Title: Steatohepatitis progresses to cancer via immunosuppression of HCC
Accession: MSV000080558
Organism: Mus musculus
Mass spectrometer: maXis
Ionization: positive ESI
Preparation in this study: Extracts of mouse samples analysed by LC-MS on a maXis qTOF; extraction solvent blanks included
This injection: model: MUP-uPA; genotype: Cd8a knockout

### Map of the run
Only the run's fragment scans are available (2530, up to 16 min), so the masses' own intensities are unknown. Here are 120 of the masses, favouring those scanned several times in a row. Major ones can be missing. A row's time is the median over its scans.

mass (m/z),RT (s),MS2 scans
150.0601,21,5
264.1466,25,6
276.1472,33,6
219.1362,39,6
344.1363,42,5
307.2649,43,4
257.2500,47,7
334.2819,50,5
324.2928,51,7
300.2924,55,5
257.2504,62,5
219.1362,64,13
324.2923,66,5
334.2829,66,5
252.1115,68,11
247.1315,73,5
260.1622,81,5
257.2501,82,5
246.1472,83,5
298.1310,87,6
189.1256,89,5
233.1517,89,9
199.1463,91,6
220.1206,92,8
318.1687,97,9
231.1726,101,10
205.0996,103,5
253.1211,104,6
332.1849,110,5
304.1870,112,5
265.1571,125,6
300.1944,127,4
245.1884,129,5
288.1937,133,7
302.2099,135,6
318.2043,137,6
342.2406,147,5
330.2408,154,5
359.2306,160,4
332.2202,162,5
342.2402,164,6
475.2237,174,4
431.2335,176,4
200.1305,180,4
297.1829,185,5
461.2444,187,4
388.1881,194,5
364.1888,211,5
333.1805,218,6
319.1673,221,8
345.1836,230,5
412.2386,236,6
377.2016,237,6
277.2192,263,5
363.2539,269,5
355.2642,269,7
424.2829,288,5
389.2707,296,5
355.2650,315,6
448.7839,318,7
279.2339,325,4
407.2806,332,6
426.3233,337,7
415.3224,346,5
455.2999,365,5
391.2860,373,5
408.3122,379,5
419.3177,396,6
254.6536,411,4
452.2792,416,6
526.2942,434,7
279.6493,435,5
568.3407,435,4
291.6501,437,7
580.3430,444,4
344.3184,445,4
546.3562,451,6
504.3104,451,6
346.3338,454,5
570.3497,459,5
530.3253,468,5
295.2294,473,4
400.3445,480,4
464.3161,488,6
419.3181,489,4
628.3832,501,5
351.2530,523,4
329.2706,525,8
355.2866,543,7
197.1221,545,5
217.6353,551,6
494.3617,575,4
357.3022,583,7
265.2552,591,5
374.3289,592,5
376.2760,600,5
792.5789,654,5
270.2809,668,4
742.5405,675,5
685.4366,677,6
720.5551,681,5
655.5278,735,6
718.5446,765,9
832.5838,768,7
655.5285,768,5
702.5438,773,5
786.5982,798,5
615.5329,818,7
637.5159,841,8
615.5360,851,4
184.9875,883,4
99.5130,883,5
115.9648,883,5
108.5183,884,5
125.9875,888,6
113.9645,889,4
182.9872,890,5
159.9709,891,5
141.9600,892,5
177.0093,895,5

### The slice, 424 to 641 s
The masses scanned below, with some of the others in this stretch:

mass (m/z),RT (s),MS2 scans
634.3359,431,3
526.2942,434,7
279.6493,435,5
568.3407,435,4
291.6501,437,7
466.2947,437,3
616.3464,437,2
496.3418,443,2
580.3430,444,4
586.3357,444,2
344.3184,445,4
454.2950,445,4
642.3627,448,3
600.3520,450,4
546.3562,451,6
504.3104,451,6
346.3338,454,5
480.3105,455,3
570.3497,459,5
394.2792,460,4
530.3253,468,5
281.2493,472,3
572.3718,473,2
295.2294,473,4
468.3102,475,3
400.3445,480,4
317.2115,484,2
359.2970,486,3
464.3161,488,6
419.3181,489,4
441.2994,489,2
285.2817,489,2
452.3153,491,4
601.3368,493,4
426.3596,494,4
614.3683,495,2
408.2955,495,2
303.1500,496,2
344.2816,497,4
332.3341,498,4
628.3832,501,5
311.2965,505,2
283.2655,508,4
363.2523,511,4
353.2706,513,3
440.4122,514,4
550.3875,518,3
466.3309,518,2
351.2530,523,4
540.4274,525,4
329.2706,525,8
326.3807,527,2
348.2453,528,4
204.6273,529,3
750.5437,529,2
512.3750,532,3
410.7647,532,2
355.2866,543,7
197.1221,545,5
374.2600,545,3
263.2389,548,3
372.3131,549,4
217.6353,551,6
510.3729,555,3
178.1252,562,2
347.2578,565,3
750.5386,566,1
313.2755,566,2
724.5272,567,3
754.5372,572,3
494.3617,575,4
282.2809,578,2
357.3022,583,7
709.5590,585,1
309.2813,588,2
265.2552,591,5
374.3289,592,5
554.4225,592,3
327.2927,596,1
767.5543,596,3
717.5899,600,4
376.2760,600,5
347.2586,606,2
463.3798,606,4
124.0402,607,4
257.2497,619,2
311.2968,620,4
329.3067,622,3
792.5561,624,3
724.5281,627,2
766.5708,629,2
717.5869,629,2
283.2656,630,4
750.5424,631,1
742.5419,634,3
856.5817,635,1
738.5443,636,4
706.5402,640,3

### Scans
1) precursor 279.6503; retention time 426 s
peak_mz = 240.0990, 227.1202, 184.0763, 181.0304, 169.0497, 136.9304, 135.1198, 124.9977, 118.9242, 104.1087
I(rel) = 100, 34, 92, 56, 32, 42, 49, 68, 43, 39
Formula: undetermined. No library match.

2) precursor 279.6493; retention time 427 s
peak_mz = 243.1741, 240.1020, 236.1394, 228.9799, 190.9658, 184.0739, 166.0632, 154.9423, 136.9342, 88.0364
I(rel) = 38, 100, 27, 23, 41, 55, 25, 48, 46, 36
Formula: undetermined. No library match.

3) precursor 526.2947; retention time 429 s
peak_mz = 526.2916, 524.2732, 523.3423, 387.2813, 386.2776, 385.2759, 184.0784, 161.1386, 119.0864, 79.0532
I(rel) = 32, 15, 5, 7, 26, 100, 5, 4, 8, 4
Level 3: LPE 22:6 | C27H44NO7P | [M+H]+. The chain is known only by its carbons and double bonds.
Annotated peaks: 526.2916 precursor | 385.2759 C25H37O3+ | 184.0784 C12H10NO+ | 119.0864 C9H11+ | 79.0532 C6H7+

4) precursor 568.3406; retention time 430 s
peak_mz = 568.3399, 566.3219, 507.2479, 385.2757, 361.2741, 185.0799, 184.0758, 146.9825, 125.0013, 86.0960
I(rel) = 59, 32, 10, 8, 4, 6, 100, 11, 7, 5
The ion is C30H51NO7P+. Confidence 0.99. Likely class: Glycerophospholipids.
Annotated peaks: 568.3399 precursor | 361.2741 C23H37O3+ | 125.0013 C2H6O4P+ | 86.0960 C5H12N+

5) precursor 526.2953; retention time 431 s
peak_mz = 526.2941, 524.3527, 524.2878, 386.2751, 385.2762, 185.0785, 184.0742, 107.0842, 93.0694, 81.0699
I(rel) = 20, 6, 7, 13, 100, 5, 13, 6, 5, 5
The ion is C27H45NO7P+. Confidence 0.99.
Annotated peaks: 526.2941 precursor | 385.2762 C25H37O3+ | 184.0742 C5H15NO4P+ | 107.0842 C8H11+ | 93.0694 C7H9+ | 81.0699 C6H9+

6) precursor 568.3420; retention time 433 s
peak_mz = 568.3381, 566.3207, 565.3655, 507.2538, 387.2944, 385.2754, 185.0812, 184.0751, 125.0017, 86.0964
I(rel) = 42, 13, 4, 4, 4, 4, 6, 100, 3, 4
The ion is C30H51NO7P+. Confidence 0.99. Likely class: Glycerophospholipids.
Annotated peaks: 568.3381 precursor | 86.0964 C5H12N+

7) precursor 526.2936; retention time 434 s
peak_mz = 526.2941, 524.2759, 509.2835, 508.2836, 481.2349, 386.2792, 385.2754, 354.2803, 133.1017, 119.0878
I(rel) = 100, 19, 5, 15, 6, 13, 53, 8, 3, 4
Lipid: LPE 22:6 (C27H44NO7P, [M+H]+). The chain is known only by its carbons and double bonds.
Annotated peaks: 526.2941 precursor | 508.2836 C27H43NO6P+ loss of H2O | 481.2349 C25H38O7P+ loss of C2H7N | 385.2754 C25H37O3+ | 133.1017 C10H13+ | 119.0878 C9H11+

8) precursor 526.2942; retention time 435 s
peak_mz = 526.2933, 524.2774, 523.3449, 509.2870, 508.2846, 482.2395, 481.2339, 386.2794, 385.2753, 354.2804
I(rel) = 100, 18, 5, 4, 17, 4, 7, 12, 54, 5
The ion is C27H45NO7P+. Confidence 1.00. Likely class: Glycerophospholipids.
Annotated peaks: 526.2933 precursor | 508.2846 C27H43NO6P+ loss of H2O | 481.2339 C25H38O7P+ loss of C2H7N | 385.2753 C25H37O3+

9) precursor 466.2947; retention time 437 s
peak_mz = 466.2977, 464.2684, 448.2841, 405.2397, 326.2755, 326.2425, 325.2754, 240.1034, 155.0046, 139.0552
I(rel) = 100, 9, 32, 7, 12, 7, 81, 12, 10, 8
Lipid: LPE 17:1 (C22H44NO7P, [M+H]+).
Annotated peaks: 466.2977 precursor | 448.2841 C22H43NO6P+ loss of H2O | 405.2397 C20H38O6P+ loss of C2H7NO | 325.2754 C20H37O3+ | 139.0552 C11H7+

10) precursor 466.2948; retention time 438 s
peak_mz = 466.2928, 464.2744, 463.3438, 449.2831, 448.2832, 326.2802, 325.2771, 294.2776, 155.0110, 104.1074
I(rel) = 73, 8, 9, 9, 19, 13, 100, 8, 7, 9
Level 3: LPE 17:1 | C22H44NO7P | [M+H]+. The chain is known only by its carbons and double bonds.
Annotated peaks: 466.2928 precursor | 448.2832 C22H43NO6P+ loss of H2O | 325.2771 C20H37O3+ | 294.2776 C19H36NO+ | 155.0110 C3H8O5P+

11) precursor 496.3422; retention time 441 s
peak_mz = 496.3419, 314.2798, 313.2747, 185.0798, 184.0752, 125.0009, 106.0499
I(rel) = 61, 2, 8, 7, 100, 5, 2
The ion is C24H51NO7P+. Confidence 0.99. Likely class: Glycerophospholipids.
Annotated peaks: 496.3419 precursor | 313.2747 C19H37O3+ | 125.0009 C2H6O4P+

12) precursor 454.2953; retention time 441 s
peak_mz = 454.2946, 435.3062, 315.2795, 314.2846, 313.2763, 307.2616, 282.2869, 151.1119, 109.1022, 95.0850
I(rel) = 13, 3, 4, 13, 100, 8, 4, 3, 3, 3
LPE 16:0, C21H44NO7P, [M+H]+; lysophosphatidylethanolamine by its class-specific fragments. The spectrum gives chain length, not branching or attachment site.
Annotated peaks: 454.2946 precursor | 313.2763 C19H37O3+ | 307.2616 C20H35O2+

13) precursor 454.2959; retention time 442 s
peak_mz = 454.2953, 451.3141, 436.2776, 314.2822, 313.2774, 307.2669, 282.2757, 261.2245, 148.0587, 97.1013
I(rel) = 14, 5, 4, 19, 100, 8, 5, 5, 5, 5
Lipid: LPE 16:0 (C21H44NO7P, [M+H]+).
Annotated peaks: 454.2953 precursor | 313.2774 C19H37O3+ | 307.2669 C20H35O2+ | 261.2245 C18H29O+ | 97.1013 C7H13+

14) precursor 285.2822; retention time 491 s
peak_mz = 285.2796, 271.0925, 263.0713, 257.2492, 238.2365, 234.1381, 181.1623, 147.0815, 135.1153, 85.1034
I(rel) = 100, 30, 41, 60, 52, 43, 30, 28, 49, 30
Mass differences fit C2H4 to 257.2492. Small ions: 85.1034 C6H13+. Formula: undetermined. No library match.

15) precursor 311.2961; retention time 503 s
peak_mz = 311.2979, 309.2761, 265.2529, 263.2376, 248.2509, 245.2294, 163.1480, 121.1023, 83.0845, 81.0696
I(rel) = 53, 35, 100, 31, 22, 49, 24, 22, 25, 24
Likely the lipid FA 18:1 ethyl ester (C20H38O2, [M+H]+). Confidence 0.75.
Annotated peaks: 311.2979 precursor | 265.2529 C18H33O+ loss of C2H6O | 263.2376 C18H31O+ | 245.2294 C18H29+ | 163.1480 C12H19+ | 121.1023 C9H13+ | 83.0845 C6H11+ | 81.0696 C6H9+

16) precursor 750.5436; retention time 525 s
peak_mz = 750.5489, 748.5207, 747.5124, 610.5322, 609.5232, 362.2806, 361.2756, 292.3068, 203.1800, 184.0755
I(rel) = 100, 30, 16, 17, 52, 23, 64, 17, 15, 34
Best ion formula, uncertain: C43H77NO7P+. Confidence 0.89. Likely class: Glycerophospholipids.
Annotated peaks: 750.5489 precursor | 610.5322 C37H73NO3P+ | 361.2756 C23H37O3+ | 203.1800 C15H23+

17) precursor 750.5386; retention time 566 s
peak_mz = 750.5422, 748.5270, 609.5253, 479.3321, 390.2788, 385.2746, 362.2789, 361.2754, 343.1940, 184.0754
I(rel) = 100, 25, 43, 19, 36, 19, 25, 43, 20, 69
Best ion formula, uncertain: C43H77NO7P+. Confidence 0.58.
Annotated peaks: 750.5422 precursor | 479.3321 C28H48O4P+ | 361.2754 C23H37O3+ | 343.1940 C21H27O4+

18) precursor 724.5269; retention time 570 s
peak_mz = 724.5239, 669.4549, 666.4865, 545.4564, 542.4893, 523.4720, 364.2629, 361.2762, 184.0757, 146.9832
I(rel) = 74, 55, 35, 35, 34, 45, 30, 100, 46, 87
Best ion formula, uncertain: C41H75NO7P+. Confidence 0.69.
Annotated peaks: 724.5239 precursor | 666.4865 C38H69NO6P+ loss of C3H6O | 361.2762 C23H37O3+ | 146.9832 C4H4O4P+

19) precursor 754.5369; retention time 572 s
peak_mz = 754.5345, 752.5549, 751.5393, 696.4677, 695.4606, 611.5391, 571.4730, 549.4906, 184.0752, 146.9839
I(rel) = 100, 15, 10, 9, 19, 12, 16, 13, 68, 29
Mass differences fit C3H9N to 695.4606. Formula: undetermined. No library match. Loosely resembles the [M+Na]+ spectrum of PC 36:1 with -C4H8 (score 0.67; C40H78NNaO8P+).

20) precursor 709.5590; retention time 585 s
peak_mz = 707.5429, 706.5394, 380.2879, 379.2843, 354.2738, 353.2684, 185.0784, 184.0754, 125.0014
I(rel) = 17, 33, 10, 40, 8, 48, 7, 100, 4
Candidate ion formulas, none certain: C40H78NaO8+ 0.23. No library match.

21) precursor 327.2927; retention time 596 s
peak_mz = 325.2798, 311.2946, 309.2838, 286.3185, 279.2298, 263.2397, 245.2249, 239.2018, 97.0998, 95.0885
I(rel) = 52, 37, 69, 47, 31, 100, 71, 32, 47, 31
Best ion formula, uncertain: C20H39O3+.

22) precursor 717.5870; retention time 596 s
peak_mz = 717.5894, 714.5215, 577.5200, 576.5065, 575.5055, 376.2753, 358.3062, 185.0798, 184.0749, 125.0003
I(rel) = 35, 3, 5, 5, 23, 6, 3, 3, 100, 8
Formula: undetermined. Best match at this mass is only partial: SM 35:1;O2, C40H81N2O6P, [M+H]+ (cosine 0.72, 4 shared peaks).

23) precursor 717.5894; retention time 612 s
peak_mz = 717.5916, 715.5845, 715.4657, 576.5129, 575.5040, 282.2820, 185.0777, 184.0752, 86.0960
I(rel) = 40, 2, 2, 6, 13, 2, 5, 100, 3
Fragments are those of a sphingomyelin. Mass fits SM 35:1;O2, C40H81N2O6P, as [M+H]+. Sum composition; the individual chains are not resolved.
Annotated peaks: 717.5916 precursor | 576.5129 C33H71NO4P+

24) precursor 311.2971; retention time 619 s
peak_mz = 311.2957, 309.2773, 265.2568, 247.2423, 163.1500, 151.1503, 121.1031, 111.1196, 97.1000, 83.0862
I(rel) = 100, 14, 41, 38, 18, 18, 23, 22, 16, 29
Lipid FA 18:1 ethyl ester (C20H38O2, [M+H]+); chains and positions are not fixed. Confidence 0.94.
Annotated peaks: 311.2957 precursor | 265.2568 C18H33O+ loss of C2H6O | 247.2423 C18H31+ | 163.1500 C12H19+ | 151.1503 C11H19+ | 121.1031 C9H13+ | 97.1000 C7H13+ | 83.0862 C6H11+

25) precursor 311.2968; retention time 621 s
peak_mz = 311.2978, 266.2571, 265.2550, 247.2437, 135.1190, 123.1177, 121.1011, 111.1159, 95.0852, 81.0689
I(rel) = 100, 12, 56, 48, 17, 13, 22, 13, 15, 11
C20H39O2+; most likely C20H38O2 as [M+H]+. No structure assigned. Confidence 0.94. Likely class: Fatty Acyls.
Annotated peaks: 265.2550 C18H33O+ loss of C2H6O | 247.2437 C18H31+ | 135.1190 C10H15+ | 123.1177 C9H15+ | 121.1011 C9H13+ | 111.1159 C8H15+ | 95.0852 C7H11+ | 81.0689 C6H9+

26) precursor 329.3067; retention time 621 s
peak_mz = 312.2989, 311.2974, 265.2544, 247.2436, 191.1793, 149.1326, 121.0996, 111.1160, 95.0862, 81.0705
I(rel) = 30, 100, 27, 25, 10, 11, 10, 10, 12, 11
C20H41O3+; most likely C20H40O3 as [M+H]+. No structure assigned. Confidence 0.97. Likely class: Fatty Acyls.
Annotated peaks: 311.2974 C20H39O2+ loss of H2O | 265.2544 C18H33O+ | 247.2436 C18H31+ | 149.1326 C11H17+ | 111.1160 C8H15+ | 95.0862 C7H11+ | 81.0705 C6H9+
Candidates for C20H40O3 [M+H]+, with the chance of each: ethyl 12-hydroxyoctadecanoate, CCCCCCC(O)CCCCCCCCCCC(=O)OCC (9%) | ethyl 10-hydroxyoctadecanoate, CCCCCCCCC(O)CCCCCCCCC(=O)OCC (7%) | ethyl 9-hydroxyoctadecanoate, CCCCCCCCCC(O)CCCCCCCC(=O)OCC (6%) | not listed (78%)

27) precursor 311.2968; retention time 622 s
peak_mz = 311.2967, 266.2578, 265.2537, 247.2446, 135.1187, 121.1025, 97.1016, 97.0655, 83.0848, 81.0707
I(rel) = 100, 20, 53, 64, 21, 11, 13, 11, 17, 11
Lipid FA 18:1 ethyl ester (C20H38O2, [M+H]+), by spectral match. The chain is known only by its carbons and double bonds. Class: fatty acid ester.
Annotated peaks: 311.2967 precursor | 265.2537 C18H33O+ loss of C2H6O | 247.2446 C18H31+ | 135.1187 C10H15+ | 121.1025 C9H13+ | 97.1016 C7H13+ | 97.0655 C6H9O+ | 83.0848 C6H11+ | 81.0707 C6H9+

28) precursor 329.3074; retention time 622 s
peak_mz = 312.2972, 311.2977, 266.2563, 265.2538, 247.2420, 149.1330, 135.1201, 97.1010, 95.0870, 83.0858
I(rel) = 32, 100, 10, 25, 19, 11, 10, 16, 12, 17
C20H41O3+; most likely C20H40O3 as [M+H]+. No structure assigned. Confidence 0.98. Likely class: Fatty Acyls.
Annotated peaks: 311.2977 C20H39O2+ loss of H2O | 265.2538 C18H33O+ | 247.2420 C18H31+ | 149.1330 C11H17+ | 97.1010 C7H13+ | 95.0870 C7H11+ | 83.0858 C6H11+
Candidates for C20H40O3 [M+H]+, with the chance of each: ethyl 12-hydroxyoctadecanoate, CCCCCCC(O)CCCCCCCCCCC(=O)OCC (9%) | ethyl 10-hydroxyoctadecanoate, CCCCCCCCC(O)CCCCCCCCC(=O)OCC (7%) | ethyl 9-hydroxyoctadecanoate, CCCCCCCCCC(O)CCCCCCCC(=O)OCC (6%) | not listed (78%)

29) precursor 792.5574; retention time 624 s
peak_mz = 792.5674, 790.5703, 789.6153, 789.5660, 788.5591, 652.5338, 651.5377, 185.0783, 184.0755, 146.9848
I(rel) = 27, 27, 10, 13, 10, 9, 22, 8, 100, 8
The ion is C45H79NO8P+. Confidence 0.97. Likely class: Glycerophospholipids.
Annotated peaks: 792.5674 precursor | 651.5377 C43H71O4+ | 146.9848 C4H4O4P+

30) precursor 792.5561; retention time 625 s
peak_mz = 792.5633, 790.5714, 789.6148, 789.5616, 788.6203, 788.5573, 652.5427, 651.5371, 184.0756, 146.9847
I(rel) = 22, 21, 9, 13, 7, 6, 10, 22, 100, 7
The ion is C45H79NO8P+. Confidence 0.97.
Annotated peaks: 792.5633 precursor | 651.5371 C43H71O4+ | 146.9847 C4H4O4P+

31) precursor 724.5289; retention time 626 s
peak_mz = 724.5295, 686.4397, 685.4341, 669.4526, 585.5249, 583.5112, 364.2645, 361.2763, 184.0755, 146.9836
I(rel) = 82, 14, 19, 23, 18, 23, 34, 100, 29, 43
The ion is C41H75NO7P+. Confidence 0.98. Likely class: Glycerophospholipids.
Annotated peaks: 583.5112 C39H67O3+ | 361.2763 C23H37O3+ | 146.9836 C4H4O4P+

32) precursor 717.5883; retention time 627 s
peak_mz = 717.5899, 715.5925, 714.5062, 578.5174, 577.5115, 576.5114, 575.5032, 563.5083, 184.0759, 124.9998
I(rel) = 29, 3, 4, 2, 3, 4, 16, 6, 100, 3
[M+H]+ of SM 35:1;O2, C40H81N2O6P (rule-based lipid annotation). Sum composition; the individual chains are not resolved.

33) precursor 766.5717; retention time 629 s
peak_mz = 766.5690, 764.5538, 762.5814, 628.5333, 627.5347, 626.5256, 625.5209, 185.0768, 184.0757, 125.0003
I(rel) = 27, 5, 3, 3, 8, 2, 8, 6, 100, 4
The ion is C44H81NO7P+. Confidence 1.00.

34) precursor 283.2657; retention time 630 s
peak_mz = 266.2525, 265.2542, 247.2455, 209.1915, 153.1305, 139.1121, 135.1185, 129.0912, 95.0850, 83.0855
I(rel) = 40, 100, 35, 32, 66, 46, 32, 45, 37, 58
The ion is C18H35O2+. Confidence 0.97. Likely class: Fatty Acyls.
Annotated peaks: 265.2542 C18H33O+ loss of H2O | 247.2455 C18H31+ loss of 2 H2O | 209.1915 C14H25O+ loss of C4H10O | 139.1121 C9H15O+ | 135.1185 C10H15+ | 129.0912 C7H13O2+ | 95.0850 C7H11+ | 83.0855 C6H11+

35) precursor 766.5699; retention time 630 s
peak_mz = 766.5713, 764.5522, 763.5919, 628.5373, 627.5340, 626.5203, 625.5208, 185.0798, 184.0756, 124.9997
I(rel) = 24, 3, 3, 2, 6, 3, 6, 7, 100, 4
The ion is C44H81NO7P+. Confidence 0.93. Likely class: Glycerophospholipids. A better scan would help confirm this.

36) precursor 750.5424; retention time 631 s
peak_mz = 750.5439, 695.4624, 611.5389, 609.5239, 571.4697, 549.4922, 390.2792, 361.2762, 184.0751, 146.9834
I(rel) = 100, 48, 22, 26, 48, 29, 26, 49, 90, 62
Best ion formula, uncertain: C43H77NO7P+. A better scan would help confirm this. Confidence 0.83.
Annotated peaks: 750.5439 precursor | 549.4922 C35H65O4+ | 361.2762 C23H37O3+ | 146.9834 C4H4O4P+

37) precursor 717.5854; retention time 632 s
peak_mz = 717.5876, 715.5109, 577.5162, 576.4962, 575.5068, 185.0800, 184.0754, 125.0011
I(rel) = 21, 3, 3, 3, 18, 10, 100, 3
Best ion formula, uncertain: C40H82N2O6P+. A better scan would help confirm this. Confidence 0.67.

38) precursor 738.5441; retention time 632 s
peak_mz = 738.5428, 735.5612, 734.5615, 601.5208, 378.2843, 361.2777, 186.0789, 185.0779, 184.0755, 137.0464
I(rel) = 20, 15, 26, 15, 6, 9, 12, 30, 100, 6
Level 3: PC O-34:5 | C42H76NO7P | [M+H]+.
Annotated peaks: 738.5428 precursor | 361.2777 C23H37O3+

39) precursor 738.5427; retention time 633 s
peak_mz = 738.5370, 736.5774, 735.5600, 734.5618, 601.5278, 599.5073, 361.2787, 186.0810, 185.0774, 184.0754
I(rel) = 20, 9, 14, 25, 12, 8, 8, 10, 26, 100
Best ion formula, uncertain: C42H77NO7P+. Confidence 0.69. Likely class: Glycerophospholipids.
Annotated peaks: 601.5278 C39H69O4+ | 599.5073 C39H67O4+

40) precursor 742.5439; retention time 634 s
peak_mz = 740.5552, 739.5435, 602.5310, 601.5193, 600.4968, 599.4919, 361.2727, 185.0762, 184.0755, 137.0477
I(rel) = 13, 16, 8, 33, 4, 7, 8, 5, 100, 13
The ion is C41H77NO8P+. Confidence 0.99. Likely class: Glycerophospholipids.
Annotated peaks: 602.5310 C35H73NO4P+ | 601.5193 C39H69O4+ | 361.2727 C23H37O3+

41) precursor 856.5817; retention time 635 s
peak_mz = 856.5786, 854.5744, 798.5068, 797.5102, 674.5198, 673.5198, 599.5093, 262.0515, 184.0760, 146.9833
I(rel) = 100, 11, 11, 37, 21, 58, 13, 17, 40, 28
A weak lead: PC 40:6, C48H84NO8P, [M+Na]+. Confidence 0.58.
Annotated peaks: 856.5786 precursor | 798.5068 C44H74NNaO8P+ loss of C4H10 | 797.5102 C45H75NaO8P+ loss of C3H9N

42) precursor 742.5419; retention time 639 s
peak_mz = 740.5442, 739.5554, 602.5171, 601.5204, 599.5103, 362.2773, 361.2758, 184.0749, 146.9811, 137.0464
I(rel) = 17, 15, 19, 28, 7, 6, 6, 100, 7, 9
The ion is C41H77NO8P+. Confidence 0.99.
Annotated peaks: 602.5171 C38H68NO4+ | 601.5204 C39H69O4+ | 599.5103 C39H67O4+ | 361.2758 C23H37O3+ | 137.0464 C4H9O5+

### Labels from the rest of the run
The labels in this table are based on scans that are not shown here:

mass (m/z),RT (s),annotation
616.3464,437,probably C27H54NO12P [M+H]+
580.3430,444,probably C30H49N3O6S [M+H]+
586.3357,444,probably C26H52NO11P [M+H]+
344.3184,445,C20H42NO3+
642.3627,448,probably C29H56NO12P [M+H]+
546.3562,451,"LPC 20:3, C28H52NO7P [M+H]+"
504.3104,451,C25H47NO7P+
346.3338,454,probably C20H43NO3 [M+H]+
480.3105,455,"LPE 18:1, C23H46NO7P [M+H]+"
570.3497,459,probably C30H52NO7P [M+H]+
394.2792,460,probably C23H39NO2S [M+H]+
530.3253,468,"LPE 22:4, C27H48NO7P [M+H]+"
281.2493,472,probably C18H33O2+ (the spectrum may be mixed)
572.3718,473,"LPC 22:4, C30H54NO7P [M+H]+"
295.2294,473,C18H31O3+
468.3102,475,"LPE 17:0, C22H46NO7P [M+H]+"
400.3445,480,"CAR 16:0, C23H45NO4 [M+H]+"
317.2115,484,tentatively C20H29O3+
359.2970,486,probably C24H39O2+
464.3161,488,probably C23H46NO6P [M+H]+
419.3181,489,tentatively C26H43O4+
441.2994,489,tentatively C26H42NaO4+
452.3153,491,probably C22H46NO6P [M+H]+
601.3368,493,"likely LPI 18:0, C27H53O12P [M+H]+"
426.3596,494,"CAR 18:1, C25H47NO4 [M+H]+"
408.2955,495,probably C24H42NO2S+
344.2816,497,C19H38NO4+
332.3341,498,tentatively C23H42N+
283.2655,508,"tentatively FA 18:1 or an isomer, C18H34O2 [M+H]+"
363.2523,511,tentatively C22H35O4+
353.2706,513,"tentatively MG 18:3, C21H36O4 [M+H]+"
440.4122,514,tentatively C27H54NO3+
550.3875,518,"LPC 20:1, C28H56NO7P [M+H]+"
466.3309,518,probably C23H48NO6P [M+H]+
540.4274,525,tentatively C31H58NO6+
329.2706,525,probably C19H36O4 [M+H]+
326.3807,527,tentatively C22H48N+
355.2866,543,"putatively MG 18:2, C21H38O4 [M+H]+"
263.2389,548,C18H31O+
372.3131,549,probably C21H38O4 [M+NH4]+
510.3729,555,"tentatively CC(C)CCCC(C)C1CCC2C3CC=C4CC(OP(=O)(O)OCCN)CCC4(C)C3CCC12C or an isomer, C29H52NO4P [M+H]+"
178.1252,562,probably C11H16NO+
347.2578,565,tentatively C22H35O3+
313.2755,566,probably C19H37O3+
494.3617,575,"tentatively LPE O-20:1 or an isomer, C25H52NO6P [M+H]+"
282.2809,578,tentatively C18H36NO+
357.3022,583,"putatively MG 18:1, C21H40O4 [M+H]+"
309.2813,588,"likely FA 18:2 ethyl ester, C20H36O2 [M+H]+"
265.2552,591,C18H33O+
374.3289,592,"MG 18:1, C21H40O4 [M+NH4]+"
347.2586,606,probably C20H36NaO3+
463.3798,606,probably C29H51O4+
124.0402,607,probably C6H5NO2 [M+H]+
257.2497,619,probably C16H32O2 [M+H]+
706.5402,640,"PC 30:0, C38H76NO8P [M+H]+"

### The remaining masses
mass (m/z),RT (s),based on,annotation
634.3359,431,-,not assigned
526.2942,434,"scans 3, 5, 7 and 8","LPE 22:6, C27H44NO7P [M+H]+"
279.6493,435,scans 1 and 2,not assigned
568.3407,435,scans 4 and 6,C30H51NO7P+
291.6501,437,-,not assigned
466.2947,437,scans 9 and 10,"LPE 17:1, C22H44NO7P [M+H]+"
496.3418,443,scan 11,C24H51NO7P+
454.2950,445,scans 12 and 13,"LPE 16:0, C21H44NO7P [M+H]+"
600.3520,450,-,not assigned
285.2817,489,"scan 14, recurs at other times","not assigned (perhaps background, or a peak's tail)"
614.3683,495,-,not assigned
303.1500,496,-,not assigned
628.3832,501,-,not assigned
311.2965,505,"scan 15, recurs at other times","likely FA 18:1 ethyl ester, C20H38O2 [M+H]+ (perhaps background, or a peak's tail)"
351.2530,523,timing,probably [M+Na]+ of the molecule that gives 329.2706 (C19H36O4)
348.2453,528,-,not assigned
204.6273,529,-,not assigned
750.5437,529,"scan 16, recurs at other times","tentatively C43H77NO7P+ (perhaps background, or a peak's tail)"
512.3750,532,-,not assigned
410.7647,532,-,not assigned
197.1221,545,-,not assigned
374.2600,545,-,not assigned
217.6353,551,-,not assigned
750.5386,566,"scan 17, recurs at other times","tentatively C43H77NO7P+ (perhaps background, or a peak's tail)"
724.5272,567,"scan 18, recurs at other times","tentatively C41H75NO7P+ (perhaps background, or a peak's tail)"
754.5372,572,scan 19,not assigned
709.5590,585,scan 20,not assigned
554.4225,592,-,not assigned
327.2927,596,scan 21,tentatively C20H39O3+
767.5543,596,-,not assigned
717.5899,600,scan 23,"SM 35:1;O2, C40H81N2O6P [M+H]+"
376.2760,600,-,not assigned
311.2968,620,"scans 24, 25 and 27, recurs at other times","FA 18:1 ethyl ester, C20H38O2 [M+H]+ (perhaps background, or a peak's tail)"
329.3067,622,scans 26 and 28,probably C20H40O3 [M+H]+
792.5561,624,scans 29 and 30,C45H79NO8P+
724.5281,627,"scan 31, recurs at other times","C41H75NO7P+ (perhaps background, or a peak's tail)"
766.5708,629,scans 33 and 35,C44H81NO7P+
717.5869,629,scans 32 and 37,"SM 35:1;O2, C40H81N2O6P [M+H]+"
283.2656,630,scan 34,C18H35O2+
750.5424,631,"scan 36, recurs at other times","tentatively C43H77NO7P+ (perhaps background, or a peak's tail)"
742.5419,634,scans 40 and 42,C41H77NO8P+
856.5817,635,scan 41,"tentatively PC 40:6, C48H84NO8P [M+Na]+"
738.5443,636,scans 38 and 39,"PC O-34:5, C42H76NO7P [M+H]+"

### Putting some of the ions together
- At 525 s, 2 masses probably come from one molecule, C19H36O4: 329.2706 [M+H]+ and 351.2530 [M+Na]+.